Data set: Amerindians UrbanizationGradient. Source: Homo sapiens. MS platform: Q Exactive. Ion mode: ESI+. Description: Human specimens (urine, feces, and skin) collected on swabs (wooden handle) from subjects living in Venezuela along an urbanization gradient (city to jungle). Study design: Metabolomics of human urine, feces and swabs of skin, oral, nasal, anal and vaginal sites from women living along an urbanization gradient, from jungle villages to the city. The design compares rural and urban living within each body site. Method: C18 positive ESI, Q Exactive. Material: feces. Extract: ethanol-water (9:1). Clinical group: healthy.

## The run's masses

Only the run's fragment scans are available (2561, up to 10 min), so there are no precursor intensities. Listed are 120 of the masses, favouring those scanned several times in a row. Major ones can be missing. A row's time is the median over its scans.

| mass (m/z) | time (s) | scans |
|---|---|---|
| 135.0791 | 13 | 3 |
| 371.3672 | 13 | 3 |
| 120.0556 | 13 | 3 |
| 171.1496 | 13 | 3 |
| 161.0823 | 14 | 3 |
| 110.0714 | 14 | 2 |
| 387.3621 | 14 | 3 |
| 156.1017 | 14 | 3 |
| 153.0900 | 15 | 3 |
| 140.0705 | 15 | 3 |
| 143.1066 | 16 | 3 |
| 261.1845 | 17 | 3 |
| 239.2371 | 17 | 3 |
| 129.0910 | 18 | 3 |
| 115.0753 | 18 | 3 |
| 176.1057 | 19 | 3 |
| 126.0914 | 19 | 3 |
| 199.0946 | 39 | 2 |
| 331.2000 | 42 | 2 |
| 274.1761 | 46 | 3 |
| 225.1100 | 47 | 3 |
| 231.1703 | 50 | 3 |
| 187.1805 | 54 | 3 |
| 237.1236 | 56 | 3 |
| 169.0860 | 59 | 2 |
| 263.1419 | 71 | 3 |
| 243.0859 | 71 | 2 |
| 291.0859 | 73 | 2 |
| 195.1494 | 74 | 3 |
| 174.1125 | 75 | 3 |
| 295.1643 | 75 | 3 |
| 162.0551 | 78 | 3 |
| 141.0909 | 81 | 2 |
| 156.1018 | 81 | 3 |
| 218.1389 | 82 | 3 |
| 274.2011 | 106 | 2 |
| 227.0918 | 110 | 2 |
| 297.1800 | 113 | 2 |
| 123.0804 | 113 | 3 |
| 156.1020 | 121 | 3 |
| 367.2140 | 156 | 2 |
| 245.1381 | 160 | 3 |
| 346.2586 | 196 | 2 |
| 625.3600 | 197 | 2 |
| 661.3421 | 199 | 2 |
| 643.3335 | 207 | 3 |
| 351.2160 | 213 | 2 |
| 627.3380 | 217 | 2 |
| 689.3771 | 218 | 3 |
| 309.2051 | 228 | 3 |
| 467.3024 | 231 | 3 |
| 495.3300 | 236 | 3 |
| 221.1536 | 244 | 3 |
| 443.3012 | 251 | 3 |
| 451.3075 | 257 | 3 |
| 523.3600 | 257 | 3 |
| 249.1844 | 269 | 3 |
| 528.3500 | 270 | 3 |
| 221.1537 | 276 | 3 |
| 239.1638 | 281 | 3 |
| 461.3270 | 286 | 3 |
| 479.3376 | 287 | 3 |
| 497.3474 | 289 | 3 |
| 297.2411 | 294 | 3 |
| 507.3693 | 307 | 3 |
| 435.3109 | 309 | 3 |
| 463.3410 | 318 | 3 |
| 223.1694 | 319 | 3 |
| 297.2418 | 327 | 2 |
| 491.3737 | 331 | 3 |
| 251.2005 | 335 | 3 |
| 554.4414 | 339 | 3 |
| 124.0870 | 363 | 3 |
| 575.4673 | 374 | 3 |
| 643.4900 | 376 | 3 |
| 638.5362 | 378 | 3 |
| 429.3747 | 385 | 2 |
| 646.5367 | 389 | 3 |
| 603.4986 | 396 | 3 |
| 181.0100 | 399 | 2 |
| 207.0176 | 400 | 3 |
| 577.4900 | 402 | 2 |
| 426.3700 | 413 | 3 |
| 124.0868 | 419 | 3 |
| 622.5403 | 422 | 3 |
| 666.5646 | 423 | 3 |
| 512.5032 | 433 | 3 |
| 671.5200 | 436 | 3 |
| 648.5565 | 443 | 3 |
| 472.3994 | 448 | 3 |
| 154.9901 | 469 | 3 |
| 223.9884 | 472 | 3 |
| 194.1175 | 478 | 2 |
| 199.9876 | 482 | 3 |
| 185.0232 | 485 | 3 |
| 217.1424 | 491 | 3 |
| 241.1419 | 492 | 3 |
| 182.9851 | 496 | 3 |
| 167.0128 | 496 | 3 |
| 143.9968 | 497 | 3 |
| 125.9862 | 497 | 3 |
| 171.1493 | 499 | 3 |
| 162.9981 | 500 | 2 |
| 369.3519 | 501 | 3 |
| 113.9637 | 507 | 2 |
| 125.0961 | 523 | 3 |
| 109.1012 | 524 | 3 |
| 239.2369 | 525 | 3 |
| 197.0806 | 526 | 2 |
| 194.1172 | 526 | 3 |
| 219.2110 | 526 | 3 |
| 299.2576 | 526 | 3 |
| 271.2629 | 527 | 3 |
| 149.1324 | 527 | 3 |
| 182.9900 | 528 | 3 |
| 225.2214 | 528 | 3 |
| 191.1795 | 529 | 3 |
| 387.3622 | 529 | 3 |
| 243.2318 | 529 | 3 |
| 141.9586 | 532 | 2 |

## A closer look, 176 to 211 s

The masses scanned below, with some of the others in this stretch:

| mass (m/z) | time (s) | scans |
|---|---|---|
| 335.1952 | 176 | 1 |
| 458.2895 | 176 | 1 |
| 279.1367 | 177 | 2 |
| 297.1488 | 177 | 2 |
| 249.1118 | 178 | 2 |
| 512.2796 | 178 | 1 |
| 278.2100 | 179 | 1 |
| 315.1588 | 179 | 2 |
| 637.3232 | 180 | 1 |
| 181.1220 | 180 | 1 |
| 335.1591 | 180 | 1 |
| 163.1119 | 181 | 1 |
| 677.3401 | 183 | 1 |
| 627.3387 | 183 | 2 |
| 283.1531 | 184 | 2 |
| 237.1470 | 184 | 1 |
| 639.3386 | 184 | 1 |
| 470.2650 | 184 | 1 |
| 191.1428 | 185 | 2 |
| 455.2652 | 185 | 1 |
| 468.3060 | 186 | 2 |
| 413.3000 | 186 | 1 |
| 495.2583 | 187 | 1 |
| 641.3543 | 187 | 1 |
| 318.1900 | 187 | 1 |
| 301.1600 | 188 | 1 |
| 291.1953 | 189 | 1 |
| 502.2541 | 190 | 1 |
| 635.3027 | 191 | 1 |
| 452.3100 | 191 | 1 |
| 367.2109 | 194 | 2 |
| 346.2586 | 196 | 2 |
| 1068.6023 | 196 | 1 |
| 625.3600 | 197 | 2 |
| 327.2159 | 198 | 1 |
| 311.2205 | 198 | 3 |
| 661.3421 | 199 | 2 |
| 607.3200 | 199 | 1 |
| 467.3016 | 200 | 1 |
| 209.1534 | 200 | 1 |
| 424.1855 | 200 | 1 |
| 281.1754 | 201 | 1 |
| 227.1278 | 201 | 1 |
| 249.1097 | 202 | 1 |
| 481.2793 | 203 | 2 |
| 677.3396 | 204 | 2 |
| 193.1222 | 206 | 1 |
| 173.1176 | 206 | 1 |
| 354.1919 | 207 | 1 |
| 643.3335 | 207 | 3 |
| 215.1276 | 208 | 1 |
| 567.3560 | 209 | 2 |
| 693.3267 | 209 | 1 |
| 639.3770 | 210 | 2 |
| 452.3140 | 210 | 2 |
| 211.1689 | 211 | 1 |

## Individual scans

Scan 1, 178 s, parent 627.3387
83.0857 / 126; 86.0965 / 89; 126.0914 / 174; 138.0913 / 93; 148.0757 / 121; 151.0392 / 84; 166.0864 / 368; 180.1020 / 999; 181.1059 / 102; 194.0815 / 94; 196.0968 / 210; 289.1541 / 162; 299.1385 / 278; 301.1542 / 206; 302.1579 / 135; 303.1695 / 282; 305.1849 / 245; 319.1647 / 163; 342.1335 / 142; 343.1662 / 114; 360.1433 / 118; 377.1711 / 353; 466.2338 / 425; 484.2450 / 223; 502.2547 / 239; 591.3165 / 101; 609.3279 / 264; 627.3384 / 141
Likely formula C33H46N4O8 ([M+H]+, ion C33H47N4O8+). Class: Tetrapyrroles and derivatives.
Annotated peaks:
- 627.3384 precursor
- 609.3279 C33H45N4O7+ (H2O lost)
- 591.3165 C33H43N4O6+ (2 H2O lost)
- 502.2547 C26H36N3O7+
- 484.2450 C26H34N3O6+
- 466.2338 C26H32N3O5+
- 377.1711 C19H25N2O6+
- 360.1433 C19H22NO6+
- 343.1662 C19H23N2O4+
- 342.1335 C19H20NO5+
- 319.1647 C17H23N2O4+
- 305.1849 C17H25N2O3+
- 303.1695 C17H23N2O3+
- 301.1542 C17H21N2O3+
- 299.1385 C17H19N2O3+
- 289.1541 C16H21N2O3+
- 196.0968 C10H14NO3+
- 194.0815 C10H12NO3+
- 180.1020 C10H14NO2+
- 166.0864 C9H12NO2+
- 151.0392 C8H7O3+
- 148.0757 C9H10NO+
- 138.0913 C8H12NO+
- 126.0914 C7H12NO+
- 86.0965 C5H12N+
- 83.0857 C6H11+

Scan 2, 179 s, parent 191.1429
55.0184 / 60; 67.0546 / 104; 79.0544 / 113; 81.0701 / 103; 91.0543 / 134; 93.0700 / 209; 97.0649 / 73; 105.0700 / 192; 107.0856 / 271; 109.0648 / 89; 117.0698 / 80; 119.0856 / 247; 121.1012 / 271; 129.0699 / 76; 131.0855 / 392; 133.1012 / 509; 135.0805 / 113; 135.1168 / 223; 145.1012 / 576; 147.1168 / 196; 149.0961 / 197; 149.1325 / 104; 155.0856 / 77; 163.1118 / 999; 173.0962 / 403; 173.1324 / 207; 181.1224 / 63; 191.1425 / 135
Composition C13H19O+; not identified further.
Annotated peaks:
- 191.1425 precursor
- 173.1324 C13H17+ (H2O lost)
- 163.1118 C11H15O+ (C2H4 lost)
- 149.1325 C11H17+ (C2H2O lost)
- 149.0961 C10H13O+ (C3H6 lost)
- 147.1168 C11H15+ (C2H4O lost)
- 145.1012 C11H13+ (C2H6O lost)
- 135.0805 C9H11O+ (C4H8 lost)
- 131.0855 C10H11+ (C3H8O lost)
- 129.0699 C10H9+
- 119.0856 C9H11+ (C4H8O lost)
- 117.0698 C9H9+ (C4H10O lost)
- 109.0648 C7H9O+ (C6H10 lost)
- 107.0856 C8H11+ (C5H8O lost)
- 105.0700 C8H9+ (C5H10O lost)
- 97.0649 C6H9O+ (C7H10 lost)
- 93.0700 C7H9+ (C6H10O lost)
- 91.0543 C7H7+
- 81.0701 C6H9+
- 79.0544 C6H7+
- 67.0546 C5H7+
- 55.0184 C3H3O+

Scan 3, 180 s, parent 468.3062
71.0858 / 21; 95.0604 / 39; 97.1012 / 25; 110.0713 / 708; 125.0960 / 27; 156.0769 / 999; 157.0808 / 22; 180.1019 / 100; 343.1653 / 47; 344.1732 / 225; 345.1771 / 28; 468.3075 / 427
Likely formula C24H41N3O6 ([M+H]+, ion C24H42N3O6+). Class: Carboxylic acids and derivatives.
Annotated peaks:
- 468.3075 precursor
- 180.1019 C10H14NO2+
- 156.0769 C6H10N3O2+
- 110.0713 C5H8N3+

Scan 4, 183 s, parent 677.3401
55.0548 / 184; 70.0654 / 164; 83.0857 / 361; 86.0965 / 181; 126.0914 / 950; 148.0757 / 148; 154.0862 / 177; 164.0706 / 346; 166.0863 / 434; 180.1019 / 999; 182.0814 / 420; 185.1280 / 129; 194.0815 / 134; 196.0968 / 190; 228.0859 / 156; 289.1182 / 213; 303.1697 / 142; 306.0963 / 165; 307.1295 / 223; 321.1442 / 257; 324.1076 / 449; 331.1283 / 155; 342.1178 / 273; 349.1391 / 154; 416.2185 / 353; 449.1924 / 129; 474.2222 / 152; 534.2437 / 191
By mass alone: 86.0965 C5H12N+, 83.0857 C6H11+, 70.0654 C4H8N+, 55.0548 C4H7+.

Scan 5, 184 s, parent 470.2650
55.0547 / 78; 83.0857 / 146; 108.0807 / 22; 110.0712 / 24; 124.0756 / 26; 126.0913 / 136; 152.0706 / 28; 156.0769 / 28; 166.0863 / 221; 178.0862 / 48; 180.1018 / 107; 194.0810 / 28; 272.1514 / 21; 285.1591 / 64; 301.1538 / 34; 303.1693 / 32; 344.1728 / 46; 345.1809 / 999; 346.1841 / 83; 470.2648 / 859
Composition C26H36N3O5+; not identified further. Possibly formed in the source.
Annotated peaks:
- 470.2648 precursor
- 345.1809 C19H25N2O4+
- 285.1591 C17H21N2O2+
- 180.1018 C10H14NO2+
- 178.0862 C10H12NO2+
- 166.0863 C9H12NO2+
- 126.0913 C7H12NO+
- 83.0857 C6H11+
- 55.0547 C4H7+

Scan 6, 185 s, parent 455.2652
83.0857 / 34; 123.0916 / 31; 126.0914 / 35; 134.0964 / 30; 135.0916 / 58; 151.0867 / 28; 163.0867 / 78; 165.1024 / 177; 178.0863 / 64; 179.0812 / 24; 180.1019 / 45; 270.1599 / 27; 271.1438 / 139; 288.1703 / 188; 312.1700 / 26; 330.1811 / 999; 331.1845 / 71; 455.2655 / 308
Composition C25H35N4O4+; not identified further.
Annotated peaks:
- 455.2655 precursor
- 330.1811 C18H24N3O3+
- 288.1703 C16H22N3O2+
- 271.1438 C16H19N2O2+
- 180.1019 C10H14NO2+
- 178.0863 C10H12NO2+
- 165.1024 C9H13N2O+
- 163.0867 C9H11N2O+
- 135.0916 C8H11N2+

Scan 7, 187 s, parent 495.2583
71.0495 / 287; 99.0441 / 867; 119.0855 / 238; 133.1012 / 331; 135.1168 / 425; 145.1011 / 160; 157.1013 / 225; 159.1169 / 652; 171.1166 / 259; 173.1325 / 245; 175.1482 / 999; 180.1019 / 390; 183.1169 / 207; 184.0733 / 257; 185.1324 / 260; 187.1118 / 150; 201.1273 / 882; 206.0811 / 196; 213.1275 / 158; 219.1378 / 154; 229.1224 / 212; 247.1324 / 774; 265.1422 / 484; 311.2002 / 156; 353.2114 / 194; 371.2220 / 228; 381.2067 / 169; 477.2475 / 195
Composition C26H39O9+; not identified further.
Annotated peaks:
- 477.2475 C26H37O8+ (H2O lost)
- 381.2067 C24H29O4+
- 371.2220 C23H31O4+
- 353.2114 C23H29O3+
- 311.2002 C21H27O2+
- 265.1422 C15H21O4+
- 247.1324 C15H19O3+
- 229.1224 C15H17O2+
- 219.1378 C14H19O2+
- 213.1275 C15H17O+
- 201.1273 C14H17O+
- 187.1118 C13H15O+
- 185.1324 C14H17+
- 183.1169 C14H15+
- 175.1482 C13H19+
- 173.1325 C13H17+
- 171.1166 C13H15+
- 159.1169 C12H15+
- 157.1013 C12H13+
- 145.1011 C11H13+
- 119.0855 C9H11+
- 99.0441 C5H7O2+
- 71.0495 C4H7O+
Chance of each structure for C26H38O9 [M+H]+:
- 0.10 fumigatonoid A, COC(=O)C1C(=O)C(C)(O)C23OOCC45CCC(=O)OC(C)(C)C4CCC(C)C5(CC2(C)C1C)O3
- 0.08 C=CC1(C)CC(=O)C2(O)C(C)(O1)C(OC(C)=O)C(OC(C)=O)C1C(C)(C)CCC(OC(C)=O)C12C
- 0.82 other

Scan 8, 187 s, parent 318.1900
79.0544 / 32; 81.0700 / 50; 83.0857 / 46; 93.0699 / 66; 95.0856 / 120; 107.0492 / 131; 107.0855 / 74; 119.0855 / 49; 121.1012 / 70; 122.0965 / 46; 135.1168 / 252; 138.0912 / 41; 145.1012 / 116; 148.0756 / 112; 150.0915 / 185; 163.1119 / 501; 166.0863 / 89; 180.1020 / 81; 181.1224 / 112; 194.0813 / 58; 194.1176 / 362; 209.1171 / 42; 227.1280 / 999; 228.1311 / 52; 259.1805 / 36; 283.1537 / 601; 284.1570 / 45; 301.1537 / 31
Likely formula C15H24O6 ([M+NH4]+, ion C15H28NO6+).
Annotated peaks:
- 283.1537 C15H23O5+ (H2O + NH3 lost)
- 227.1280 C12H19O4+ (C3H9NO2 lost)
- 209.1171 C12H17O3+
- 181.1224 C11H17O2+
- 166.0863 C9H12NO2+
- 163.1119 C11H15O+
- 150.0915 C9H12NO+
- 145.1012 C11H13+
- 119.0855 C9H11+
- 107.0855 C8H11+
- 107.0492 C7H7O+
- 95.0856 C7H11+
- 93.0699 C7H9+
- 83.0857 C6H11+
- 81.0700 C6H9+

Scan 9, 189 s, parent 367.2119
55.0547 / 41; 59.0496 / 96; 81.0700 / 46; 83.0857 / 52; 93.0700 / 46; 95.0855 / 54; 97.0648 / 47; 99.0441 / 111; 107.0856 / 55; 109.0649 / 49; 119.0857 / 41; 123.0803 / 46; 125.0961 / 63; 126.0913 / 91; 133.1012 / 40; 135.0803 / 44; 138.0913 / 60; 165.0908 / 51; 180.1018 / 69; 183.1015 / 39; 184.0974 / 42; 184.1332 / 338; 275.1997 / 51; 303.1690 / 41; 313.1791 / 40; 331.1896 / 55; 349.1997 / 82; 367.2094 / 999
Likely formula C20H30O6 ([M+H]+, ion C20H31O6+). A better scan would help confirm this.
Annotated peaks:
- 367.2094 precursor
- 349.1997 C20H29O5+ (H2O lost)
- 331.1896 C20H27O4+ (2 H2O lost)
- 313.1791 C20H25O3+ (3 H2O lost)
- 275.1997 C18H27O2+ (C2H4O4 lost)
- 183.1015 C10H15O3+
- 165.0908 C10H13O2+
- 135.0803 C9H11O+
- 125.0961 C8H13O+
- 123.0803 C8H11O+
- 119.0857 C9H11+
- 109.0649 C7H9O+
- 107.0856 C8H11+
- 99.0441 C5H7O2+
- 97.0648 C6H9O+
- 95.0855 C7H11+
- 93.0700 C7H9+
- 83.0857 C6H11+
- 81.0700 C6H9+
- 59.0496 C3H7O+
- 55.0547 C4H7+

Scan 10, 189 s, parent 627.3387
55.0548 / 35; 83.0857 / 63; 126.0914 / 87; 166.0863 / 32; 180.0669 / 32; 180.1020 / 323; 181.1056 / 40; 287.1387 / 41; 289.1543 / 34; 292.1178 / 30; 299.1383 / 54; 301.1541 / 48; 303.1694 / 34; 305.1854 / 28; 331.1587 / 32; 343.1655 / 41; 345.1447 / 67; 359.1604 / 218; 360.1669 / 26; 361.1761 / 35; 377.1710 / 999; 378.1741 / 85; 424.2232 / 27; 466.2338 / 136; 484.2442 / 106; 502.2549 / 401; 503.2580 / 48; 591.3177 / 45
Likely formula C33H46N4O8 ([M+H]+, ion C33H47N4O8+). Class: Tetrapyrroles and derivatives.
Annotated peaks:
- 591.3177 C33H43N4O6+ (2 H2O lost)
- 502.2549 C26H36N3O7+
- 484.2442 C26H34N3O6+
- 466.2338 C26H32N3O5+
- 377.1710 C19H25N2O6+
- 359.1604 C19H23N2O5+
- 345.1447 C18H21N2O5+
- 343.1655 C19H23N2O4+
- 301.1541 C17H21N2O3+
- 299.1383 C17H19N2O3+
- 287.1387 C16H19N2O3+
- 180.1020 C10H14NO2+
- 126.0914 C7H12NO+
- 83.0857 C6H11+

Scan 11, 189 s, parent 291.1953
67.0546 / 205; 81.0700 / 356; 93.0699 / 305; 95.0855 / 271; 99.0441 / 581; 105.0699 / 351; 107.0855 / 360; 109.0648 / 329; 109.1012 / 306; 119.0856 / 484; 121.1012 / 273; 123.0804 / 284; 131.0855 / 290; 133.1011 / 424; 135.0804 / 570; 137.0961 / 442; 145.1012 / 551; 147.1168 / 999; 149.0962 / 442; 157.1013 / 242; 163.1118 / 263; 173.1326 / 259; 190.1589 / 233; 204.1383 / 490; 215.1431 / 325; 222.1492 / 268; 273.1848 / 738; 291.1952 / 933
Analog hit: FA 18:2;O3 | [M+H-2H2O]+ | delta -2.0157 | -H2. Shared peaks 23, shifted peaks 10. That gives C18H27O3+. The link is tentative.
Annotated peaks:
- 291.1952 precursor
- 273.1848 C18H25O2+ (H2O lost)
- 173.1326 C13H17+
- 163.1118 C11H15O+
- 157.1013 C12H13+
- 149.0962 C10H13O+
- 147.1168 C11H15+
- 145.1012 C11H13+
- 137.0961 C9H13O+
- 135.0804 C9H11O+
- 131.0855 C10H11+
- 123.0804 C8H11O+
- 119.0856 C9H11+
- 109.1012 C8H13+
- 109.0648 C7H9O+
- 107.0855 C8H11+
- 105.0699 C8H9+
- 95.0855 C7H11+
- 93.0699 C7H9+
- 81.0700 C6H9+
- 67.0546 C5H7+

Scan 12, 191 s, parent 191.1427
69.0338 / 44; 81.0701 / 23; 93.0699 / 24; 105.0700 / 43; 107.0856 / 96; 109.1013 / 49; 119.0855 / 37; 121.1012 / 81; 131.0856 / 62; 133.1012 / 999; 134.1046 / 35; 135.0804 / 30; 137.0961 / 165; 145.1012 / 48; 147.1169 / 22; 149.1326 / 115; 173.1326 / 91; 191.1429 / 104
Composition C13H19O+; not identified further.
Annotated peaks:
- 191.1429 precursor
- 173.1326 C13H17+ (H2O lost)
- 149.1326 C11H17+ (C2H2O lost)
- 145.1012 C11H13+ (C2H6O lost)
- 137.0961 C9H13O+ (C4H6 lost)
- 131.0856 C10H11+ (C3H8O lost)
- 109.1013 C8H13+ (C5H6O lost)
- 107.0856 C8H11+ (C5H8O lost)
- 105.0700 C8H9+ (C5H10O lost)
- 69.0338 C4H5O+

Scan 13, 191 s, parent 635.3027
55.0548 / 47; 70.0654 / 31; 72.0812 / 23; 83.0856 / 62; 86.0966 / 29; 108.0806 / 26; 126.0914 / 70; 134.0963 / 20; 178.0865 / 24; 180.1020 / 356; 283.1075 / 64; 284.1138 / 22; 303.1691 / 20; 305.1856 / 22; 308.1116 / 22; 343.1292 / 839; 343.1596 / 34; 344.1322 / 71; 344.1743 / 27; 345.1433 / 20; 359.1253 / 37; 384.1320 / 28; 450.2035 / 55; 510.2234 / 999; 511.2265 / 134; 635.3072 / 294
Likely formula C34H42N4O8 ([M+H]+, ion C34H43N4O8+). Class: Tetrapyrroles and derivatives.
Annotated peaks:
- 635.3072 precursor
- 510.2234 C27H32N3O7+
- 450.2035 C25H28N3O5+
- 343.1292 C18H19N2O5+
- 283.1075 C16H15N2O3+
- 180.1020 C10H14NO2+
- 126.0914 C7H12NO+
- 83.0856 C6H11+
- 55.0548 C4H7+

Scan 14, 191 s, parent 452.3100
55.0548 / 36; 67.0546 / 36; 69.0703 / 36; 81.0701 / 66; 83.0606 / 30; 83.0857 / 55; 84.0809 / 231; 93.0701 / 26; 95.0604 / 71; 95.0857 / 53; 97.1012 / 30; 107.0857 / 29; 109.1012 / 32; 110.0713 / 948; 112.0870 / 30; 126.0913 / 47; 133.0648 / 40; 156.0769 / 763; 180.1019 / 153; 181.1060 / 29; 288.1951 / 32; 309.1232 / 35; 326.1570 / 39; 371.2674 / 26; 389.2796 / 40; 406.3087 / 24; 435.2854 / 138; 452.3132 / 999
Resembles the [M+H-H2O]+ spectrum of His-CA (CC(CCC(=O)NC(Cc1c[nH]cn1)C(=O)O)C1CCC2C3C(O)CC4CC(O)CCC4(C)C3CC(O)C12C, m/z 528.3432); the precursor differs by -C6H4. 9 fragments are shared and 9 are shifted. That gives C24H42N3O5+. The link is tentative.
Annotated peaks:
- 452.3132 precursor
- 156.0769 C6H10N3O2+
- 112.0870 C5H10N3+
- 110.0713 C5H8N3+
- 109.1012 C8H13+
- 107.0857 C8H11+
- 95.0857 C7H11+
- 95.0604 C5H7N2+
- 93.0701 C7H9+
- 83.0857 C6H11+
- 83.0606 C4H7N2+
- 81.0701 C6H9+
- 69.0703 C5H9+
- 67.0546 C5H7+
- 55.0548 C4H7+

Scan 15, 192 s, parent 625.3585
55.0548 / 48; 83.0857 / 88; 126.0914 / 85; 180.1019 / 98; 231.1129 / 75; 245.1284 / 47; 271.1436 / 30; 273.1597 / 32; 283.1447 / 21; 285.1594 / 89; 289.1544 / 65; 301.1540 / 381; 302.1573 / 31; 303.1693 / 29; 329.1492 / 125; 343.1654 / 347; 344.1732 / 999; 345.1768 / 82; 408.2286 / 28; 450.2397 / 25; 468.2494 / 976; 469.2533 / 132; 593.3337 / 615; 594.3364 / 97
Likely formula C34H48N4O7 ([M+H]+, ion C34H49N4O7+). Class: Tetrapyrroles and derivatives.
Annotated peaks:
- 593.3337 C33H45N4O6+ (CH4O lost)
- 468.2494 C26H34N3O5+
- 344.1732 C19H24N2O4+•
- 343.1654 C19H23N2O4+
- 329.1492 C18H21N2O4+
- 301.1540 C17H21N2O3+
- 289.1544 C16H21N2O3+
- 285.1594 C17H21N2O2+
- 245.1284 C14H17N2O2+
- 231.1129 C13H15N2O2+
- 180.1019 C10H14NO2+
- 126.0914 C7H12NO+
- 83.0857 C6H11+
- 55.0548 C4H7+

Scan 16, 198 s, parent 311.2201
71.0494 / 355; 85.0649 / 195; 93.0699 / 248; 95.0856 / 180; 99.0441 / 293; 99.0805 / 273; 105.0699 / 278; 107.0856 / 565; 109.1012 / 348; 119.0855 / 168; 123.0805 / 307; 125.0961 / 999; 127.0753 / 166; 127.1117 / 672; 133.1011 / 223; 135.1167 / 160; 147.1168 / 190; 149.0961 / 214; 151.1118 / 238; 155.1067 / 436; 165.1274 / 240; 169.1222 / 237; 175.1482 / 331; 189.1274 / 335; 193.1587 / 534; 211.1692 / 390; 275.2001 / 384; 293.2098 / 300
Composition C18H31O4+; not identified further.
Annotated peaks:
- 293.2098 C18H29O3+ (H2O lost)
- 275.2001 C18H27O2+ (2 H2O lost)
- 211.1692 C13H23O2+
- 193.1587 C13H21O+
- 175.1482 C13H19+
- 169.1222 C10H17O2+
- 165.1274 C11H17O+
- 155.1067 C9H15O2+
- 151.1118 C10H15O+
- 149.0961 C10H13O+
- 147.1168 C11H15+
- 127.1117 C8H15O+
- 127.0753 C7H11O2+
- 125.0961 C8H13O+
- 123.0805 C8H11O+
- 119.0855 C9H11+
- 109.1012 C8H13+
- 107.0856 C8H11+
- 105.0699 C8H9+
- 99.0805 C6H11O+
- 99.0441 C5H7O2+
- 95.0856 C7H11+
- 93.0699 C7H9+
- 85.0649 C5H9O+
- 71.0494 C4H7O+

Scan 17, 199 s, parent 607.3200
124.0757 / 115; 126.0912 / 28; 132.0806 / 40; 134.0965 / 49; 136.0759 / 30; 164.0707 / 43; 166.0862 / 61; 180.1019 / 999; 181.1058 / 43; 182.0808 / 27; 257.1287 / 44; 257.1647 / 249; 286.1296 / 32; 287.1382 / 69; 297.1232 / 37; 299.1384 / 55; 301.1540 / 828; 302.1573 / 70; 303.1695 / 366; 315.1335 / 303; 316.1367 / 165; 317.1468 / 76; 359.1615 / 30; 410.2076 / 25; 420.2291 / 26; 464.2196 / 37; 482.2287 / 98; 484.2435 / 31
Ranked ion formulas (unconfirmed): C31H47N2O10+ 0.33.

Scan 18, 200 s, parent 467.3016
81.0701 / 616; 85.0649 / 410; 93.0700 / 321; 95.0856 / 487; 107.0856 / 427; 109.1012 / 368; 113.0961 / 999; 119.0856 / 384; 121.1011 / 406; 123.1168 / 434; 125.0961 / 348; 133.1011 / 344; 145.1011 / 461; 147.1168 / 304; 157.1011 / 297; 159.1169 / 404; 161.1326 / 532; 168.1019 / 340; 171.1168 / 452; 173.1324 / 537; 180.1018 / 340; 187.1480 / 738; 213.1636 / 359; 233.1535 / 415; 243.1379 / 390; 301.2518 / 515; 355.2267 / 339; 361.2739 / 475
Composition C26H43O7+; not identified further.
Annotated peaks:
- 361.2739 C23H37O3+
- 355.2267 C23H31O3+
- 301.2518 C21H33O+
- 243.1379 C16H19O2+
- 233.1535 C15H21O2+
- 213.1636 C16H21+
- 187.1480 C14H19+
- 173.1324 C13H17+
- 171.1168 C13H15+
- 161.1326 C12H17+
- 159.1169 C12H15+
- 157.1011 C12H13+
- 147.1168 C11H15+
- 145.1011 C11H13+
- 125.0961 C8H13O+
- 123.1168 C9H15+
- 119.0856 C9H11+
- 113.0961 C7H13O+
- 109.1012 C8H13+
- 107.0856 C8H11+
- 95.0856 C7H11+
- 93.0700 C7H9+
- 85.0649 C5H9O+
- 81.0701 C6H9+

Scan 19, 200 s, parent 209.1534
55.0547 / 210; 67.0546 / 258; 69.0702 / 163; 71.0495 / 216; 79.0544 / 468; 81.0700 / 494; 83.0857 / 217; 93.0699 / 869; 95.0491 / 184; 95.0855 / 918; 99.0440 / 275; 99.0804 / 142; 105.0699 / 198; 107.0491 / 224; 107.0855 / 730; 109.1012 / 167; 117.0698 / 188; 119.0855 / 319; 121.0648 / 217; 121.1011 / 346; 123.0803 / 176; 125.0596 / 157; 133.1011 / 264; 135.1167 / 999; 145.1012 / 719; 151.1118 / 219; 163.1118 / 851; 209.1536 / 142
Composition C13H21O2+; not identified further.
Annotated peaks:
- 209.1536 precursor
- 163.1118 C11H15O+ (C2H6O lost)
- 151.1118 C10H15O+ (C3H6O lost)
- 145.1012 C11H13+
- 125.0596 C7H9O2+ (C6H12 lost)
- 123.0803 C8H11O+ (C5H10O lost)
- 121.0648 C8H9O+ (C5H12O lost)
- 119.0855 C9H11+ (C4H10O2 lost)
- 109.1012 C8H13+
- 107.0855 C8H11+
- 107.0491 C7H7O+
- 105.0699 C8H9+
- 99.0804 C6H11O+
- 99.0440 C5H7O2+
- 95.0855 C7H11+
- 95.0491 C6H7O+
- 93.0699 C7H9+
- 83.0857 C6H11+
- 81.0700 C6H9+
- 79.0544 C6H7+
- 71.0495 C4H7O+
- 69.0702 C5H9+
- 67.0546 C5H7+
- 55.0547 C4H7+

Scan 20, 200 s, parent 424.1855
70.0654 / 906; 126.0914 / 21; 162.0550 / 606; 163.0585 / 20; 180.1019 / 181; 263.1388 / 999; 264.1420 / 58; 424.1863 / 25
Likely formula C23H25N3O5 ([M+H]+, ion C23H26N3O5+). Class: Carboxylic acids and derivatives.
Annotated peaks:
- 424.1863 precursor
- 263.1388 C14H19N2O3+
- 180.1019 C10H14NO2+
- 162.0550 C9H8NO2+
- 70.0654 C4H8N+

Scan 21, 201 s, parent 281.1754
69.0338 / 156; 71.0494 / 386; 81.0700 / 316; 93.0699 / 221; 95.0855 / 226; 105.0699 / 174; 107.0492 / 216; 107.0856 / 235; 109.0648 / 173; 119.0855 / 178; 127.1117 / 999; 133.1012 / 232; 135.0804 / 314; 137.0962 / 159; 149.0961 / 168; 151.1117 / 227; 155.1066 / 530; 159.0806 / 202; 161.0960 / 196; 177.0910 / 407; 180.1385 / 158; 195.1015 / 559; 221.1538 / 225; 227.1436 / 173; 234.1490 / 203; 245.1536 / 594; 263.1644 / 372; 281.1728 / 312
Composition C16H25O4+; not identified further.
Annotated peaks:
- 281.1728 precursor
- 263.1644 C16H23O3+ (H2O lost)
- 245.1536 C16H21O2+ (2 H2O lost)
- 227.1436 C16H19O+ (3 H2O lost)
- 221.1538 C14H21O2+ (C2H4O2 lost)
- 195.1015 C11H15O3+ (C5H10O lost)
- 177.0910 C11H13O2+
- 161.0960 C11H13O+
- 155.1066 C9H15O2+
- 151.1117 C10H15O+
- 149.0961 C10H13O+
- 137.0962 C9H13O+
- 135.0804 C9H11O+
- 127.1117 C8H15O+
- 119.0855 C9H11+
- 109.0648 C7H9O+
- 107.0856 C8H11+
- 107.0492 C7H7O+
- 105.0699 C8H9+
- 95.0855 C7H11+
- 93.0699 C7H9+
- 81.0700 C6H9+
- 71.0494 C4H7O+
- 69.0338 C4H5O+

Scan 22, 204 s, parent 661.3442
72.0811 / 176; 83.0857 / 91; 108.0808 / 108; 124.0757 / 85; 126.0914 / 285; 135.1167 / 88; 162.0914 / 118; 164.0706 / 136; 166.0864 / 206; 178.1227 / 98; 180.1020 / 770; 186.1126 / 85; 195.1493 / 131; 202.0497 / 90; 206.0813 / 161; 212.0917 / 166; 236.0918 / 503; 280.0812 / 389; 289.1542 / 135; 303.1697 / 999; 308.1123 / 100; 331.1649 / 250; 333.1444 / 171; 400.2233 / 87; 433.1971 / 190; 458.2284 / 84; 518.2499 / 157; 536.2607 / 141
Ion formula probably C33H49N4O10+.
Annotated peaks:
- 536.2607 C26H38N3O9+
- 518.2499 C26H36N3O8+
- 458.2284 C24H32N3O6+
- 433.1971 C22H29N2O7+
- 400.2233 C22H30N3O4+
- 333.1444 C17H21N2O5+
- 331.1649 C18H23N2O4+
- 308.1123 C15H18NO6+
- 303.1697 C17H23N2O3+
- 289.1542 C16H21N2O3+
- 280.0812 C13H14NO6+
- 236.0918 C12H14NO4+
- 212.0917 C10H14NO4+
- 206.0813 C11H12NO3+
- 202.0497 C11H8NO3+
- 195.1493 C11H19N2O+
- 186.1126 C9H16NO3+
- 180.1020 C10H14NO2+
- 178.1227 C11H16NO+
- 166.0864 C9H12NO2+
- 164.0706 C9H10NO2+
- 162.0914 C10H12NO+
- 126.0914 C7H12NO+
- 124.0757 C7H10NO+
- 108.0808 C7H10N+
- 83.0857 C6H11+
- 72.0811 C4H10N+

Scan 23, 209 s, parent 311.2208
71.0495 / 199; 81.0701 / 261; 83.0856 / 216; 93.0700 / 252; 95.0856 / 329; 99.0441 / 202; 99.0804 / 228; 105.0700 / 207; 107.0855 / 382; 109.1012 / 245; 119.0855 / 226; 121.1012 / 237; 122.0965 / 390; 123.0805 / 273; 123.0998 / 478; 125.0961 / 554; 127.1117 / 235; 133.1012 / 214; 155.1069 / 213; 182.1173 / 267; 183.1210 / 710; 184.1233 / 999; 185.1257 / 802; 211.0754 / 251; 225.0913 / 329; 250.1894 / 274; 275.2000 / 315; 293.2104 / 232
Composition C18H31O4+; not identified further.
Annotated peaks:
- 293.2104 C18H29O3+ (H2O lost)
- 275.2000 C18H27O2+ (2 H2O lost)
- 155.1069 C9H15O2+
- 127.1117 C8H15O+
- 125.0961 C8H13O+
- 123.0805 C8H11O+
- 119.0855 C9H11+
- 109.1012 C8H13+
- 107.0855 C8H11+
- 105.0700 C8H9+
- 99.0804 C6H11O+
- 99.0441 C5H7O2+
- 95.0856 C7H11+
- 93.0700 C7H9+
- 83.0856 C6H11+
- 81.0701 C6H9+
- 71.0495 C4H7O+

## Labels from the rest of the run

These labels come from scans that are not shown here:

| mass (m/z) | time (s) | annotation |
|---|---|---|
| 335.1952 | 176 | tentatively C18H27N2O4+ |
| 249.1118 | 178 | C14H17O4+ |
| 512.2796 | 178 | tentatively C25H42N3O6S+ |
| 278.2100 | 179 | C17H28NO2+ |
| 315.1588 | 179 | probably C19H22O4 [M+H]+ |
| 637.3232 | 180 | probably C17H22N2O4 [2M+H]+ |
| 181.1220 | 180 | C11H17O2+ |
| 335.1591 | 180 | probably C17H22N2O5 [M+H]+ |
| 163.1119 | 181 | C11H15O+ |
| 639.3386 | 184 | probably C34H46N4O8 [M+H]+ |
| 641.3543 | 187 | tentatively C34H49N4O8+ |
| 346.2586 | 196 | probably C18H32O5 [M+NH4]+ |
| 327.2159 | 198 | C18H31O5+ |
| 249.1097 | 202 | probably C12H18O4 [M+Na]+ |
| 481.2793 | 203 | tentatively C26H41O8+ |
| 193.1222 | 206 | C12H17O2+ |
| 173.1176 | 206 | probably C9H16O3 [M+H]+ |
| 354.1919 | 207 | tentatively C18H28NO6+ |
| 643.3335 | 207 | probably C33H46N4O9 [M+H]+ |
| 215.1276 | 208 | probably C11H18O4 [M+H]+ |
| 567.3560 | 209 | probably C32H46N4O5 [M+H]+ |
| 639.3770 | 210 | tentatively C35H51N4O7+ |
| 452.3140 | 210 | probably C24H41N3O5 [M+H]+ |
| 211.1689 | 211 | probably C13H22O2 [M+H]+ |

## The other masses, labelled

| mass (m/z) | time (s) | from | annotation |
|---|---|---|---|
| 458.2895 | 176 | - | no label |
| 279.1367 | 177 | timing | probably [M+H-2H2O]+ of the molecule that gives 315.1588 (C19H22O4) |
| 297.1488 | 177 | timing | probably [M+H-H2O]+ of the molecule that gives 315.1588 (C19H22O4) |
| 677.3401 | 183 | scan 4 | no label |
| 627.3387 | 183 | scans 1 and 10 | probably C33H46N4O8 [M+H]+ |
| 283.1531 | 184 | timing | probably [M+H-H2O]+ of the molecule that gives 318.1900 (C15H24O6) |
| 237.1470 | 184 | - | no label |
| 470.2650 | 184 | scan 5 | probably C26H36N3O5+ |
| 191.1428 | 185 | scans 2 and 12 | C13H19O+ |
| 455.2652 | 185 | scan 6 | C25H35N4O4+ |
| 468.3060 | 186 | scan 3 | probably C24H41N3O6 [M+H]+ |
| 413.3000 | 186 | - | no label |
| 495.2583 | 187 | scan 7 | C26H39O9+ |
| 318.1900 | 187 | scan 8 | probably C15H24O6 [M+NH4]+ |
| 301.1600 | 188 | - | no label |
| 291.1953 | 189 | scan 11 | C18H27O3+ |
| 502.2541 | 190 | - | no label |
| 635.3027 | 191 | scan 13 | probably C34H42N4O8 [M+H]+ |
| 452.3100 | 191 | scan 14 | C24H42N3O5+ |
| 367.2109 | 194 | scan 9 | probably C20H30O6 [M+H]+ |
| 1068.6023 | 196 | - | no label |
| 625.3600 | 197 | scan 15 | probably C34H48N4O7 [M+H]+ |
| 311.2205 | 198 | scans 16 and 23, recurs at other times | C18H31O4+ (perhaps background, or a peak's tail) |
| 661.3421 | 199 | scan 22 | tentatively C33H49N4O10+ |
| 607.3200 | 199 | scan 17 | no label |
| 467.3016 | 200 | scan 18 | C26H43O7+ |
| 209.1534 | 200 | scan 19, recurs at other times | C13H21O2+ (perhaps background, or a peak's tail) |
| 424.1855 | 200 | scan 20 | probably C23H25N3O5 [M+H]+ |
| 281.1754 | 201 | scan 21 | C16H25O4+ |
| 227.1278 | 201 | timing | probably [M+H]+ of the molecule that gives 249.1097 (C12H18O4) |
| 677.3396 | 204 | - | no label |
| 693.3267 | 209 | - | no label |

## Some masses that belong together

- At 179 s, 3 masses probably come from one molecule, C19H22O4: 315.1588 [M+H]+, 297.1488 [M+H-H2O]+ and 279.1367 [M+H-2H2O]+.
- At 187 s, 2 masses probably come from one molecule, C15H24O6: 318.1900 [M+NH4]+ and 283.1531 [M+H-H2O]+.
- At 202 s, 2 masses probably come from one molecule, C12H18O4: 249.1097 [M+Na]+ and 227.1278 [M+H]+.